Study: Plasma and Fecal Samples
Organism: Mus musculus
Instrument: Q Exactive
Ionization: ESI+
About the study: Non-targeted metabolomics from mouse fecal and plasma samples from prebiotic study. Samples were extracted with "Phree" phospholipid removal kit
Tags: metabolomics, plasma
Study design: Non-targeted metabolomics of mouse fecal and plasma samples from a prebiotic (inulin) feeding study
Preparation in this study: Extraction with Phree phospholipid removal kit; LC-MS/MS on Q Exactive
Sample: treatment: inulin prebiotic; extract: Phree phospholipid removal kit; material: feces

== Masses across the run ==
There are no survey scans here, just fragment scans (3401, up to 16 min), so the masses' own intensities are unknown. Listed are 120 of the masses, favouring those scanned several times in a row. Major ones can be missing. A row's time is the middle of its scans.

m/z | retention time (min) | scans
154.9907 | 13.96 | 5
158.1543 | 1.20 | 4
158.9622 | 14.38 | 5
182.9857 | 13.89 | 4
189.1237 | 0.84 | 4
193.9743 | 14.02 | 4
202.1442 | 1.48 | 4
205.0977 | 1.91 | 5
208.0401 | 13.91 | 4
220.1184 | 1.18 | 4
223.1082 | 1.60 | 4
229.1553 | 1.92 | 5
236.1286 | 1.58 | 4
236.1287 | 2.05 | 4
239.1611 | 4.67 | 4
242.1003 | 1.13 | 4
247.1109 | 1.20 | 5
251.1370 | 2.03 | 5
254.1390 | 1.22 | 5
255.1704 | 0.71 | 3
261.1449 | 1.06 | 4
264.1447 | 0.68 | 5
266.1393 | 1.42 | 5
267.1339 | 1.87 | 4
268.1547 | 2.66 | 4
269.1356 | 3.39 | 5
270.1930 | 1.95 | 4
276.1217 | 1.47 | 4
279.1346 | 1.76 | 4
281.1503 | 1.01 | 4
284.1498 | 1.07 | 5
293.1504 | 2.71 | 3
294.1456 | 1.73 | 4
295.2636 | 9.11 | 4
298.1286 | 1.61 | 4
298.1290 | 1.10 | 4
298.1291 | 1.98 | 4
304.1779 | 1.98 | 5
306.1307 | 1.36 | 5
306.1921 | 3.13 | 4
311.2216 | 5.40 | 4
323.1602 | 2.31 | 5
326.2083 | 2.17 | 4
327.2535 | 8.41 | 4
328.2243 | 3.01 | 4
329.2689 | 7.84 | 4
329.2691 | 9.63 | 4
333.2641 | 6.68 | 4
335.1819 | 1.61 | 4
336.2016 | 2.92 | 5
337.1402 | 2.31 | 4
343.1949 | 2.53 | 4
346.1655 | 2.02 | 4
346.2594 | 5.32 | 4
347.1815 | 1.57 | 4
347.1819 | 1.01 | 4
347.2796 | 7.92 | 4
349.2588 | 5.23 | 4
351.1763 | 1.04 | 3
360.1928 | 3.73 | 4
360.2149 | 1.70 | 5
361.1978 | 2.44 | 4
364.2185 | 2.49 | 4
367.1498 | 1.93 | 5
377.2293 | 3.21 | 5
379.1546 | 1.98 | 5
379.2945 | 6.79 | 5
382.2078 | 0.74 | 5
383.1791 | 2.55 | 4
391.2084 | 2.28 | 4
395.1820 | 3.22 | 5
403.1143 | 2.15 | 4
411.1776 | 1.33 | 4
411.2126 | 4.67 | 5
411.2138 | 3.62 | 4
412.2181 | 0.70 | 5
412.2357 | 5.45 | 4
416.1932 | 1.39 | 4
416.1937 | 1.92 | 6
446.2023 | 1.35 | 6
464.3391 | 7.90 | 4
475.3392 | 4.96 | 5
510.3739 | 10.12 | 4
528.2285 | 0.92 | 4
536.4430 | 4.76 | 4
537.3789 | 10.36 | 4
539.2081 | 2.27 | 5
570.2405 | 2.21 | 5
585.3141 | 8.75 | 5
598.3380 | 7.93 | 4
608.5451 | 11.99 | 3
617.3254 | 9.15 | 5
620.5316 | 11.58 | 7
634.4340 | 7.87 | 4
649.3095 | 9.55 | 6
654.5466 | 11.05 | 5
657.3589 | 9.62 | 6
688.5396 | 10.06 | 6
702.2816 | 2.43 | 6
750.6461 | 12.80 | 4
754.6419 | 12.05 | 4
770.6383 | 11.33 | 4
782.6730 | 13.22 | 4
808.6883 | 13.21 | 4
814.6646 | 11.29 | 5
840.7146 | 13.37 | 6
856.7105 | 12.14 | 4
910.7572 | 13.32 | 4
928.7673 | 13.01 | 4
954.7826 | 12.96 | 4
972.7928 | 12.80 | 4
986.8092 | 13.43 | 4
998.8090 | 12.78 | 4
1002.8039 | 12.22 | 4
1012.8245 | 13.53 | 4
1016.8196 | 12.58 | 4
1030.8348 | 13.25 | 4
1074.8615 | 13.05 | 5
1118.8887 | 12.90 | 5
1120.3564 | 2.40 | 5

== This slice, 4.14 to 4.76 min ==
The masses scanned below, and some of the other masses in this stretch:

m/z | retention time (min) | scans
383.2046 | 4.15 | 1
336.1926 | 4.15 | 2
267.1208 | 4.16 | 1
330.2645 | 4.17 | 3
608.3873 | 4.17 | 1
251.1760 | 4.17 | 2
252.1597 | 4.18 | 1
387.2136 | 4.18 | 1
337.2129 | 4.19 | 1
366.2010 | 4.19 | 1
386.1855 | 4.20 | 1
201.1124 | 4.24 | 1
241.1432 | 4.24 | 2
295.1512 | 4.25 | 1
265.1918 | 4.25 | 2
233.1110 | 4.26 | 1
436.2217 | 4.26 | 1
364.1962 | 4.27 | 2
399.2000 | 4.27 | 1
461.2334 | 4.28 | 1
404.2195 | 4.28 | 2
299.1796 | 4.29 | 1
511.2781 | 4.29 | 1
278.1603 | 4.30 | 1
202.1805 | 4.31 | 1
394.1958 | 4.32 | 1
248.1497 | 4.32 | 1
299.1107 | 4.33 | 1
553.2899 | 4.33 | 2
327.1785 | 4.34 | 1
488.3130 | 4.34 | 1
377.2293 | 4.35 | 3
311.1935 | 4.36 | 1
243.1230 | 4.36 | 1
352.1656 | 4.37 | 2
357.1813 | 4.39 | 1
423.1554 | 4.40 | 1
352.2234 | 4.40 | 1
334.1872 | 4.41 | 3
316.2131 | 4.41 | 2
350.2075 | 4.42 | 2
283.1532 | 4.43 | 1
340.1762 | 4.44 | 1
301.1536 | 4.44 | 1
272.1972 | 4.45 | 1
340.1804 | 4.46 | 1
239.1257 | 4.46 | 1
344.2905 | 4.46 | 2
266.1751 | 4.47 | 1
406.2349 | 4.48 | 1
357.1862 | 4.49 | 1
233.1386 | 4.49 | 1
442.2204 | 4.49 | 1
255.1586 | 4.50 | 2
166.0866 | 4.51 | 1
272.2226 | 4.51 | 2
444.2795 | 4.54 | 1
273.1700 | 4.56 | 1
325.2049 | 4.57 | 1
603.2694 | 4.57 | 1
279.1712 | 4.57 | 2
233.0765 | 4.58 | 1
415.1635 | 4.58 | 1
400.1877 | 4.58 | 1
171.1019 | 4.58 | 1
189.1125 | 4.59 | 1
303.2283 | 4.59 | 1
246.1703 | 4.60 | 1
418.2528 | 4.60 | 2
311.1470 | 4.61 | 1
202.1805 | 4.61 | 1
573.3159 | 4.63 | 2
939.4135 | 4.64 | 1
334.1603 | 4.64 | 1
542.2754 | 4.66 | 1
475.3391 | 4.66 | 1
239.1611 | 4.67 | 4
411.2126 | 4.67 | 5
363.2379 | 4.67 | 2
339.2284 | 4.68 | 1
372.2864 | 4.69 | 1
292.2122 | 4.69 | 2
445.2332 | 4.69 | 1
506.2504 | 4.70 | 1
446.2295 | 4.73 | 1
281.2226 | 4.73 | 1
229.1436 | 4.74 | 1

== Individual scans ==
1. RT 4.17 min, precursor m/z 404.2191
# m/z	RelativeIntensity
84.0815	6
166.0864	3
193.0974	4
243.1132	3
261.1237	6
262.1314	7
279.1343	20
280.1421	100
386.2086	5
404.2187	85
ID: Tentative formulas, best first: C21H30N3O5+, score 0.88. The first would be C21H29N3O5 as [M+H]+. If C21H30N3O5+: assigned ions: 386.2086 C21H28N3O4+, 279.1343 C14H19N2O4+, 261.1237 C14H17N2O3+, 193.0974 C10H13N2O2+, 84.0815 C5H10N+. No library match.

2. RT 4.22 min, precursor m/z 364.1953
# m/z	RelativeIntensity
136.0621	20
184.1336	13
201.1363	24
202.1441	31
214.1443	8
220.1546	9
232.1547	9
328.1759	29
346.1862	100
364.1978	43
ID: Losses from the precursor: H2O to 346.1862. Tentative formulas, best first: C16H30NO8+, score 0.78; C14H31NNaO8+, score 0.20. The first would be C16H29NO8 as [M+H]+. If C16H30NO8+: assigned ions: 346.1862 C16H28NO7+, 328.1759 C16H26NO6+, 232.1547 C11H22NO4+, 220.1546 C10H22NO4+, 214.1443 C11H20NO3+, 202.1441 C10H20NO3+, 184.1336 C10H18NO2+. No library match.

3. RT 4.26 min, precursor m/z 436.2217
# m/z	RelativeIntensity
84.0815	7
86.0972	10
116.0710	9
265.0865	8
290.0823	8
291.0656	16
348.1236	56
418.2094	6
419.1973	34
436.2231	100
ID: Ion C25H30N3O4+, likely [M+H]+ of C25H29N3O4; structure open.
Ranked candidates for C25H29N3O4 [M+H]+:
- Cadabicine, O=C1C=Cc2ccc(O)c(c2)Oc2ccc(cc2)C=CC(=O)NCCCNCCCCN1 22%
- O=C1C=Cc2ccc(cc2)Oc2cc(ccc2O)C=CC(=O)NCCCNCCCCN1 (in silico) 6%
- other 72%
Peak formulas, by exact mass:
- 436.2231 C25H30N3O4+ precursor
- 419.1973 C25H27N2O4+ (NH3 lost)
- 348.1236 C21H18NO4+ (C4H12N2 lost)
- 291.0656 C18H11O4+ (C7H19N3 lost)
- 290.0823 C18H12NO3+ (C7H18N2O lost)
- 265.0865 C17H13O3+ (C8H17N3O lost)
- 116.0710 C5H10NO2+
- 86.0972 C5H12N+
- 84.0815 C5H10N+

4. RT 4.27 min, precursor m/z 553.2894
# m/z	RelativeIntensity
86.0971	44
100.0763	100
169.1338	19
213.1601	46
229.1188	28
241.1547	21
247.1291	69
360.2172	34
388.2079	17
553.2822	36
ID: Best ion formula, uncertain: C26H41N4O9+.
Peak formulas, by exact mass:
- 553.2822 C26H41N4O9+ precursor
- 388.2079 C17H30N3O7+ (C9H11NO2 lost)
- 360.2172 C21H30NO4+ (C5H11N3O5 lost)
- 247.1291 C10H19N2O5+
- 241.1547 C12H21N2O3+
- 229.1188 C10H17N2O4+
- 213.1601 C11H21N2O2+
- 169.1338 C9H17N2O+
- 100.0763 C5H10NO+
- 86.0971 C5H12N+

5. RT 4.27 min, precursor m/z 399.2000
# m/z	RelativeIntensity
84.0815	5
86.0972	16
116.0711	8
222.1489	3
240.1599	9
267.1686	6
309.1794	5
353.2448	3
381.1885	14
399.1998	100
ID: By mass alone: 116.0711 C5H10NO2+, 86.0972 C5H12N+, 84.0815 C5H10N+. No confident formula. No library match.

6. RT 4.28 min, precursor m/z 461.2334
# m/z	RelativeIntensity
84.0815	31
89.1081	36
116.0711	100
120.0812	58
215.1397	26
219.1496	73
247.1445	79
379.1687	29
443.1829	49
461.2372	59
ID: By mass alone: 120.0812 C8H10N+, 116.0711 C5H10NO2+, 89.1081 C4H13N2+, 84.0815 C5H10N+. No confident formula. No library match.

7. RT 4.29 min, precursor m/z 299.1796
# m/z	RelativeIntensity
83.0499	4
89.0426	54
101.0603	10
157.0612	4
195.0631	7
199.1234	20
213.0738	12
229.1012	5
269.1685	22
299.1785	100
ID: Losses from the precursor: CH2O to 269.1685. By mass alone: 101.0603 C5H9O2+, 83.0499 C5H7O+. Tentative formulas, best first: C15H27N2O2S+, score 0.22. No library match.

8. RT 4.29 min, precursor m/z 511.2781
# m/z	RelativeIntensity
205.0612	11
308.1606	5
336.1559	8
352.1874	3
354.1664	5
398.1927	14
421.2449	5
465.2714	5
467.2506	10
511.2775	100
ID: Tentative formulas, best first: C24H39N4O8+, score 0.09. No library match.

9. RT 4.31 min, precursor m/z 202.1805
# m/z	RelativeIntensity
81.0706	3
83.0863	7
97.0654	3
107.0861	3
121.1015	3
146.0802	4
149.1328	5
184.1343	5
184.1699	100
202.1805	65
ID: [M+H]+ of C11H23NO2; probably 11-aminoundecanoicacid, NCCCCCCCCCCC(=O)O or a near isomer. Class: Fatty Acyls.
Peak formulas, by exact mass:
- 202.1805 C11H24NO2+ precursor
- 184.1699 C11H22NO+ (H2O lost)
- 149.1328 C11H17+ (2 H2O + NH3 lost)
- 83.0863 C6H11+ (C5H13NO2 lost)

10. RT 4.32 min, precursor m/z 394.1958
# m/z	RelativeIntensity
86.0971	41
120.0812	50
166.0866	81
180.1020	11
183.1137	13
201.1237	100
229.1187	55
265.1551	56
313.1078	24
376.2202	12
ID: By mass alone: 120.0812 C8H10N+, 86.0971 C5H12N+. No confident formula. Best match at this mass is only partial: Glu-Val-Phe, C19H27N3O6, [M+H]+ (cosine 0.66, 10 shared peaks).

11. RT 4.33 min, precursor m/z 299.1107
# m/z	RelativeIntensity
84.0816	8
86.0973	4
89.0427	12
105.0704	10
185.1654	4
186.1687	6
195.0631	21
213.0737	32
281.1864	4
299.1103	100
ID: By mass alone: 105.0704 C8H9+, 86.0973 C5H12N+, 84.0816 C5H10N+. No confident formula. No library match.

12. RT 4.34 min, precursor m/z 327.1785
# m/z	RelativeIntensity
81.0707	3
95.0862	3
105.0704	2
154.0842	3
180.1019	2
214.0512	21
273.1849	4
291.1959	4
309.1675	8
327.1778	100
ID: Losses from the precursor: H2O to 309.1675. By mass alone: 105.0704 C8H9+, 95.0862 C7H11+, 81.0707 C6H9+. No confident formula. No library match.

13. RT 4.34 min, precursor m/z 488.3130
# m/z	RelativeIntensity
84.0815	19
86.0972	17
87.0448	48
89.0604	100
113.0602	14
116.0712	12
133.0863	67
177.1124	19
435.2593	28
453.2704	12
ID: By mass alone: 133.0863 C6H13O3+, 116.0712 C5H10NO2+, 113.0602 C6H9O2+, 89.0604 C4H9O2+, 87.0448 C4H7O2+, 86.0972 C5H12N+, 84.0815 C5H10N+. Tentative formulas, best first: C23H48NNaO6P+, score 0.11. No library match.

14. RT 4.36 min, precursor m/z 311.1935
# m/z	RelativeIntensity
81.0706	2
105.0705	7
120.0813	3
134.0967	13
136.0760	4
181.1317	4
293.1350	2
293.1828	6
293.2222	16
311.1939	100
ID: Losses from the precursor: H2O to 293.1828. By mass alone: 105.0705 C8H9+, 81.0706 C6H9+. No confident formula. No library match.

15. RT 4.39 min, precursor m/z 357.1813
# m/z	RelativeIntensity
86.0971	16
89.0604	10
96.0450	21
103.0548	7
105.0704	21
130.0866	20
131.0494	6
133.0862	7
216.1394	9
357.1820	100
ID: Best ion formula, uncertain: C20H25N2O4+. This scan alone may not settle the call.
Peak formulas, by exact mass:
- 357.1820 C20H25N2O4+ precursor
- 216.1394 C14H18NO+ (C6H7NO3 lost)
- 131.0494 C9H7O+
- 130.0866 C6H12NO2+
- 105.0704 C8H9+
- 103.0548 C8H7+
- 96.0450 C5H6NO+
- 86.0971 C5H12N+

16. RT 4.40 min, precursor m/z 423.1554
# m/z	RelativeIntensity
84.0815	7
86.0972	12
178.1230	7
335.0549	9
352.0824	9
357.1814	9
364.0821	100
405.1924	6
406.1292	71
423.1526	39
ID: Losses from the precursor: NH3 to 406.1292, C3H9N to 364.0821. Tentative formulas, best first: C23H23N2O6+, score 0.63; C15H27N4O8S+, score 0.33. If C23H23N2O6+: assigned ions: 406.1292 C23H20NO6+, 364.0821 C20H14NO6+, 352.0824 C19H14NO6+, 335.0549 C19H11O6+, 178.1230 C11H16NO+, 86.0972 C5H12N+, 84.0815 C5H10N+. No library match.

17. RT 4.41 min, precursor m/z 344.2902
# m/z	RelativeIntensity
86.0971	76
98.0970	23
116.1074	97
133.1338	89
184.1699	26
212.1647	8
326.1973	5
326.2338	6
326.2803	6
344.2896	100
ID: Tentative formulas, best first: C18H38N3O3+, score 0.78. The first would be C18H37N3O3 as [M+H]+. If C18H38N3O3+: fragment formulas: 326.2803 C18H36N3O2+, 212.1647 C12H22NO2+, 184.1699 C11H22NO+, 133.1338 C6H17N2O+, 116.1074 C6H14NO+, 98.0970 C6H12N+, 86.0971 C5H12N+. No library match.

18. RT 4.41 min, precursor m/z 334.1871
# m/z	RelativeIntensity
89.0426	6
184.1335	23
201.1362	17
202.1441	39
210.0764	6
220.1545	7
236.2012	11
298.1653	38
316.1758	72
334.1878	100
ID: Losses from the precursor: H2O to 316.1758, 2 H2O to 298.1653, C5H8O4 to 202.1441. Tentative formulas, best first: C15H28NO7+, score 0.87. The first would be C15H27NO7 as [M+H]+. If C15H28NO7+: assigned product ions: 316.1758 C15H26NO6+, 298.1653 C15H24NO5+, 220.1545 C10H22NO4+, 202.1441 C10H20NO3+, 184.1335 C10H18NO2+. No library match.

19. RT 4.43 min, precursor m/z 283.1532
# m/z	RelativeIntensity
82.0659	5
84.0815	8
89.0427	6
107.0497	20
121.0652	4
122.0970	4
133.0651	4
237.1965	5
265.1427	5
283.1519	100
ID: Losses from the precursor: H2O to 265.1427. By mass alone: 122.0970 C8H12N+, 121.0652 C8H9O+, 107.0497 C7H7O+, 84.0815 C5H10N+, 82.0659 C5H8N+. No confident formula. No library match.

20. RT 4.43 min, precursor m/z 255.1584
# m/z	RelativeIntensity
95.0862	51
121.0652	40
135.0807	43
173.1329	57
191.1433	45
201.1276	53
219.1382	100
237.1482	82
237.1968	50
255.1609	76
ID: Losses from the precursor: H2O to 237.1482, 2 H2O to 219.1382, 3 H2O to 201.1276, CH2O2 + H2O to 191.1433. By mass alone: 135.0807 C9H11O+, 121.0652 C8H9O+, 95.0862 C7H11+. No confident formula. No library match.

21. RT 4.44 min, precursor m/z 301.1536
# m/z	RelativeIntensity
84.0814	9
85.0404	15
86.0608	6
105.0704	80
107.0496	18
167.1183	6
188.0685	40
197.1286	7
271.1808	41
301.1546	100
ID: By mass alone: 167.1183 C9H15N2O+, 107.0496 C7H7O+, 105.0704 C8H9+, 86.0608 C4H8NO+, 85.0404 C3H5N2O+, 84.0814 C5H10N+. No confident formula. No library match.

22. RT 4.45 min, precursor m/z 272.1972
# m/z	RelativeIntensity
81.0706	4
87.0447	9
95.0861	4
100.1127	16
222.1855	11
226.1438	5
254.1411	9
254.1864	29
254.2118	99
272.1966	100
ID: Best ion formula, uncertain: C13H26N3O3+. The call may need more than this one scan.

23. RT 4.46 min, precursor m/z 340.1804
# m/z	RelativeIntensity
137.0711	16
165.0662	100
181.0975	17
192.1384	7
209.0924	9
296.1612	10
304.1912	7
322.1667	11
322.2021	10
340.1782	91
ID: No confident formula. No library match.

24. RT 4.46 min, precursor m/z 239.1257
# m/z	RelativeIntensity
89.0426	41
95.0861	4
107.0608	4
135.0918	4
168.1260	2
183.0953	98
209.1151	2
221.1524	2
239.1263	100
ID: Best ion formula, uncertain: C11H20NaO4+. This scan alone may not settle the call.

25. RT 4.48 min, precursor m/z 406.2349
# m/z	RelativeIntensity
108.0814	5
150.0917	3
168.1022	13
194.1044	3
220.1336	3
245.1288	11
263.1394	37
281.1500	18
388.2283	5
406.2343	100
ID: Tentative formulas, best first: C21H32N3O5+, score 0.54. The first would be C21H31N3O5 as [M+H]+. If C21H32N3O5+: fragment formulas: 281.1500 C14H21N2O4+, 263.1394 C14H19N2O3+, 245.1288 C14H17N2O2+, 220.1336 C13H18NO2+, 168.1022 C9H14NO2+, 150.0917 C9H12NO+, 108.0814 C7H10N+. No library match.

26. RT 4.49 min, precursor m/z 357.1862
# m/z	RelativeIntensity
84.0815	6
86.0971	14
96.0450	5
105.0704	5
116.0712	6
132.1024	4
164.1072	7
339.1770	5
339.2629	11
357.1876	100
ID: Losses from the precursor: H2O to 339.1770. By mass alone: 132.1024 C6H14NO2+, 116.0712 C5H10NO2+, 105.0704 C8H9+, 96.0450 C5H6NO+, 86.0971 C5H12N+, 84.0815 C5H10N+. No confident formula. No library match.

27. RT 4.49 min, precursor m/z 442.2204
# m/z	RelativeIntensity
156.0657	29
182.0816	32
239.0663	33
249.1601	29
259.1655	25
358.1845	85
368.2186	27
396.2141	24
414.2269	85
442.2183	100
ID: Losses from the precursor: CO to 414.2269, CH2O2 to 396.2141. No confident formula. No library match.

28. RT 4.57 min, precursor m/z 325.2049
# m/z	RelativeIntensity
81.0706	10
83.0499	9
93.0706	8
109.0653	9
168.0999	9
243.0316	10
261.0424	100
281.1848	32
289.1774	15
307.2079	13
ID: By mass alone: 109.0653 C7H9O+, 93.0706 C7H9+, 83.0499 C5H7O+, 81.0706 C6H9+. No confident formula. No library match.

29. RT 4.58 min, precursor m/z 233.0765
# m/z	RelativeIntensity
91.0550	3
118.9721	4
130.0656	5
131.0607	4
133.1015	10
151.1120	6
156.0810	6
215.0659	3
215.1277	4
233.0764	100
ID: Losses from the precursor: H2O to 215.0659. By mass alone: 156.0810 C11H10N+, 133.1015 C10H13+, 131.0607 C8H7N2+, 130.0656 C9H8N+, 91.0550 C7H7+. No confident formula. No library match.

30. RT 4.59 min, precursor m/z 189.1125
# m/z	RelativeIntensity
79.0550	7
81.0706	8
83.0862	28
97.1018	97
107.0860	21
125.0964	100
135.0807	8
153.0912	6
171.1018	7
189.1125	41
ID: Putatively Azelaic acid (C9H16O4, [M+H]+): O=C(O)CCCCCCCC(=O)O Lipid shorthand: FA 9:1;O2. (Fatty Acyls).
Peak formulas, by exact mass:
- 189.1125 C9H17O4+ precursor
- 171.1018 C9H15O3+ (H2O lost)
- 153.0912 C9H13O2+ (2 H2O lost)
- 135.0807 C9H11O+ (3 H2O lost)
- 125.0964 C8H13O+ (CH2O2 + H2O lost)
- 107.0860 C8H11+
- 97.1018 C7H13+ (C2H4O4 lost)
- 83.0862 C6H11+ (C3H6O4 lost)
- 81.0706 C6H9+ (C3H8O4 lost)
- 79.0550 C6H7+

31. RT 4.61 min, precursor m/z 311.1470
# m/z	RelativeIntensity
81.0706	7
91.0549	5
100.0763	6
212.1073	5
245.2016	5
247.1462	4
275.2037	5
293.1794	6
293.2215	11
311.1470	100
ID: By mass alone: 100.0763 C5H10NO+, 91.0549 C7H7+, 81.0706 C6H9+. No confident formula. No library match.

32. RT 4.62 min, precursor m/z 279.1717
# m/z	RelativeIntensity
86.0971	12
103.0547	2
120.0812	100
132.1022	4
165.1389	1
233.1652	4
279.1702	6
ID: [M+H]+ of C15H22N2O3; a weak lead is H-Phe-Leu-OH, CC(C)CC(NC(=O)C(N)Cc1ccccc1)C(=O)O or something close to it. Class: Carboxylic acids and derivatives.
Peak formulas, by exact mass:
- 279.1702 C15H23N2O3+ precursor
- 132.1022 C6H14NO2+ (C9H9NO lost)
- 120.0812 C8H10N+ (C7H13NO3 lost)
- 86.0971 C5H12N+ (C10H11NO3 lost)

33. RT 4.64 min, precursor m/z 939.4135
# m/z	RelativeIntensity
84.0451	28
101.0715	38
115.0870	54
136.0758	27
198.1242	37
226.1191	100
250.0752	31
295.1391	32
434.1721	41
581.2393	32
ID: By mass alone: 115.0870 C5H11N2O+, 101.0715 C4H9N2O+, 84.0451 C4H6NO+. No confident formula. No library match.

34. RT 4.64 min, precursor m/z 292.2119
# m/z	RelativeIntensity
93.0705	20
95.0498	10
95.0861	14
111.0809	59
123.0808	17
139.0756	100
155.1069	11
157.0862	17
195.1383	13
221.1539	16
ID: Ion C14H30NO5+, likely [M+NH4]+ of C14H26O5; structure open.
Ranked candidates for C14H26O5 [M+NH4]+:
- CCCCCC(O)C1CC(O)C(CCCC(=O)O)O1 15%
- other 85%
Peak formulas, by exact mass:
- 221.1539 C14H21O2+
- 195.1383 C12H19O2+
- 157.0862 C8H13O3+
- 155.1069 C9H15O2+
- 139.0756 C8H11O2+
- 123.0808 C8H11O+
- 111.0809 C7H11O+
- 95.0861 C7H11+
- 95.0498 C6H7O+
- 93.0705 C7H9+

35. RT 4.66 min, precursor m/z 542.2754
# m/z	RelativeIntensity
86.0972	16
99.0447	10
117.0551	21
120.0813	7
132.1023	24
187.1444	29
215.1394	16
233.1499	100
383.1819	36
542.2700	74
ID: Ion C25H40N3O10+, likely [M+H]+ of C25H39N3O10; structure open.
Peak formulas, by exact mass:
- 542.2700 C25H40N3O10+ precursor
- 383.1819 C18H27N2O7+ (C7H13NO3 lost)
- 233.1499 C10H21N2O4+
- 215.1394 C10H19N2O3+
- 187.1444 C9H19N2O2+
- 132.1023 C6H14NO2+
- 120.0813 C8H10N+
- 117.0551 C5H9O3+
- 99.0447 C5H7O2+
- 86.0972 C5H12N+

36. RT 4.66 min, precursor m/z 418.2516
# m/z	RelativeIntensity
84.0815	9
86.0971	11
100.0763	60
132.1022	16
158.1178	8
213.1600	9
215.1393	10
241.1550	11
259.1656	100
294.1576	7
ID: By mass alone: 132.1022 C6H14NO2+, 100.0763 C5H10NO+, 86.0971 C5H12N+, 84.0815 C5H10N+. No confident formula. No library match.

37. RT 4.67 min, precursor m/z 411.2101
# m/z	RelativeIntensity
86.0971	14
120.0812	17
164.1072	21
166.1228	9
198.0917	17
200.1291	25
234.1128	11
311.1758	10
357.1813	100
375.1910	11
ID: By mass alone: 120.0812 C8H10N+, 86.0971 C5H12N+. No confident formula. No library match.

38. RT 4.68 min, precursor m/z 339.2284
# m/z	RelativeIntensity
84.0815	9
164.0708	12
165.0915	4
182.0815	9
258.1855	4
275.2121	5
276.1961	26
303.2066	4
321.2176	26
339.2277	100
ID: The ion is C18H31N2O4+.
Peak formulas, by exact mass:
- 339.2277 C18H31N2O4+ precursor
- 321.2176 C18H29N2O3+ (H2O lost)
- 303.2066 C18H27N2O2+ (2 H2O lost)
- 276.1961 C17H26NO2+ (CH5NO2 lost)
- 275.2121 C17H27N2O+ (CH2O2 + H2O lost)
- 258.1855 C17H24NO+
- 182.0815 C9H12NO3+ (C9H19NO lost)
- 165.0915 C10H13O2+ (C8H18N2O2 lost)
- 164.0708 C9H10NO2+ (C9H21NO2 lost)
- 84.0815 C5H10N+

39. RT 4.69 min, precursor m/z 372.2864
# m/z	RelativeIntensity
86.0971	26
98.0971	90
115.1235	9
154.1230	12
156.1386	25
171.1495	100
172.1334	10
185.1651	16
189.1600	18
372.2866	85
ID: Tentative formulas, best first: C19H38N3O4+, score 0.51. The first would be C19H37N3O4 as [M+H]+. If C19H38N3O4+: peaks explained: 189.1600 C9H21N2O2+, 185.1651 C10H21N2O+, 172.1334 C9H18NO2+, 171.1495 C9H19N2O+, 156.1386 C9H18NO+, 154.1230 C9H16NO+, 115.1235 C6H15N2+, 98.0971 C6H12N+, 86.0971 C5H12N+. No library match.

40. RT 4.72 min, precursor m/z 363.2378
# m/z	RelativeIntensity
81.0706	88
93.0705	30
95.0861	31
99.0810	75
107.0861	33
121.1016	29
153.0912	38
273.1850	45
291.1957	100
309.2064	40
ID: Ion C18H35O7+, likely [M+H]+ of C18H34O7; structure open.
Peak formulas, by exact mass:
- 309.2064 C18H29O4+ (3 H2O lost)
- 291.1957 C18H27O3+
- 273.1850 C18H25O2+
- 153.0912 C9H13O2+
- 121.1016 C9H13+
- 107.0861 C8H11+
- 99.0810 C6H11O+
- 95.0861 C7H11+
- 93.0705 C7H9+
- 81.0706 C6H9+

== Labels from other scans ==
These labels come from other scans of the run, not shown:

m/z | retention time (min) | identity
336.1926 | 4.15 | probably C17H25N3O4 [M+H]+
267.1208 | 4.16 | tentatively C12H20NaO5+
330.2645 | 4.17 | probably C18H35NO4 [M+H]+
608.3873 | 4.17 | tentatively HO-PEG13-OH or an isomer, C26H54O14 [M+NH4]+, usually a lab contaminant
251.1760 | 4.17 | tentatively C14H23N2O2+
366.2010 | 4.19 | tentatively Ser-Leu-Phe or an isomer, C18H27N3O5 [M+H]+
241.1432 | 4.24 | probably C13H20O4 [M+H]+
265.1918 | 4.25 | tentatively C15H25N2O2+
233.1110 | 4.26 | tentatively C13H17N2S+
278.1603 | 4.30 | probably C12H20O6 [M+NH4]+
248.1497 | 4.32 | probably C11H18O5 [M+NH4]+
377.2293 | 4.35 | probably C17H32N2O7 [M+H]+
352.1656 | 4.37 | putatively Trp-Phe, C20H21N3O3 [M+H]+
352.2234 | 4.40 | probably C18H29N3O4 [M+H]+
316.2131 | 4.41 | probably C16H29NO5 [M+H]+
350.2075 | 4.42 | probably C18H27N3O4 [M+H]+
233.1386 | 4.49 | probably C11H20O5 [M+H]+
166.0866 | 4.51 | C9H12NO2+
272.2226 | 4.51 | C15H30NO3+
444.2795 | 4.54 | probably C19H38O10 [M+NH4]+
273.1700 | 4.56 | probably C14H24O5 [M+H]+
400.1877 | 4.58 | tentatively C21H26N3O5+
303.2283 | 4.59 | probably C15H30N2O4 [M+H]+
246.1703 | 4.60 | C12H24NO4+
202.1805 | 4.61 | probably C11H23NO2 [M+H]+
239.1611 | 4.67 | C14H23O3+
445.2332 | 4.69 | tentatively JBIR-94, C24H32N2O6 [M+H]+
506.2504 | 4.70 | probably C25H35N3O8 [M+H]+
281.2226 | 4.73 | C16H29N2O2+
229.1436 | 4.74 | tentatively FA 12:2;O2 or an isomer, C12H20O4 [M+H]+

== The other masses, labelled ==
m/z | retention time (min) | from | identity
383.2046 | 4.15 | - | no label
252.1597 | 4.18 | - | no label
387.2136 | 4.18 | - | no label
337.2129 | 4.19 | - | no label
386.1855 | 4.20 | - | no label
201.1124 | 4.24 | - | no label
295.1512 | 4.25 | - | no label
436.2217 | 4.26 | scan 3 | probably C25H29N3O4 [M+H]+
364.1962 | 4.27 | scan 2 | no label
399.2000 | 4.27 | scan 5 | no label
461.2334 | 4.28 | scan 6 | no label
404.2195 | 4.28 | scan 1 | no label
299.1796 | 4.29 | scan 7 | no label
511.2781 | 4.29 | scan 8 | no label
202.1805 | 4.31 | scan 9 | likely 11-aminoundecanoicacid or an isomer, C11H23NO2 [M+H]+, usually a lab contaminant
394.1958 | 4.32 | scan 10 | no label
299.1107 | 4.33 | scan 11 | no label
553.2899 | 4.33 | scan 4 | tentatively C26H41N4O9+
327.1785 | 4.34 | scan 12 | no label
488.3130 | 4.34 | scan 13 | no label
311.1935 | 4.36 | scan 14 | no label
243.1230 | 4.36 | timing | probably [M+H-H2O]+ of the molecule that gives 278.1603 (C12H20O6)
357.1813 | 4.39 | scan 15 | tentatively C20H25N2O4+
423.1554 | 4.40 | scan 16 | no label
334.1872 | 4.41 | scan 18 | no label
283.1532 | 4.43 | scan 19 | no label
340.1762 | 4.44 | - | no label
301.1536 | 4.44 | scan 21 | no label
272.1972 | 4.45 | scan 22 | tentatively C13H26N3O3+
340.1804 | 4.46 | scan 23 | no label
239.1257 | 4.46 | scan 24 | tentatively C11H20NaO4+
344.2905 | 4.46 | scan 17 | no label
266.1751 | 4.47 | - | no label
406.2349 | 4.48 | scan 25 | no label
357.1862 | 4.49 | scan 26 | no label
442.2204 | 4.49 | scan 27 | no label
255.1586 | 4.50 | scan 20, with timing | probably [M+H-H2O]+ of the molecule that gives 273.1700 (C14H24O5)
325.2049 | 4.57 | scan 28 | no label
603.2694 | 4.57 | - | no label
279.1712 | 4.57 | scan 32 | tentatively H-Phe-Leu-OH or an isomer, C15H22N2O3 [M+H]+
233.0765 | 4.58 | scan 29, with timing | probably [M+2Na-H]+ of the molecule that gives 189.1125 (putatively Azelaic acid)
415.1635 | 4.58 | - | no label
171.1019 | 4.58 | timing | probably [M+H-H2O]+ of the molecule that gives 189.1125 (putatively Azelaic acid)
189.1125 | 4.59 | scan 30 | putatively Azelaic acid, C9H16O4 [M+H]+
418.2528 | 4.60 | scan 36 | no label
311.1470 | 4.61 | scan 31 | no label
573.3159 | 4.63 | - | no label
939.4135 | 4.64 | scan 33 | no label
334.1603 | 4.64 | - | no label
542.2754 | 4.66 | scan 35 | probably C25H39N3O10 [M+H]+
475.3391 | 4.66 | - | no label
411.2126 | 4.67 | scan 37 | no label
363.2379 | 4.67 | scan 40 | probably C18H34O7 [M+H]+
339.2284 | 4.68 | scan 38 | C18H31N2O4+
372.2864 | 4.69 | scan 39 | no label
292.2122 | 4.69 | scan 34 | probably C14H26O5 [M+NH4]+
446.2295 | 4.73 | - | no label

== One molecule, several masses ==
- At 4.30 min, 2 masses probably come from one molecule, C12H20O6: 278.1603 [M+NH4]+ and 243.1230 [M+H-H2O]+.
- At 4.56 min, 2 masses probably come from one molecule, C14H24O5: 273.1700 [M+H]+ and 255.1586 [M+H-H2O]+.
- At 4.59 min, 3 masses probably come from one molecule, putatively Azelaic acid (C9H16O4): 189.1125 [M+H]+, 171.1019 [M+H-H2O]+ and 233.0765 [M+2Na-H]+.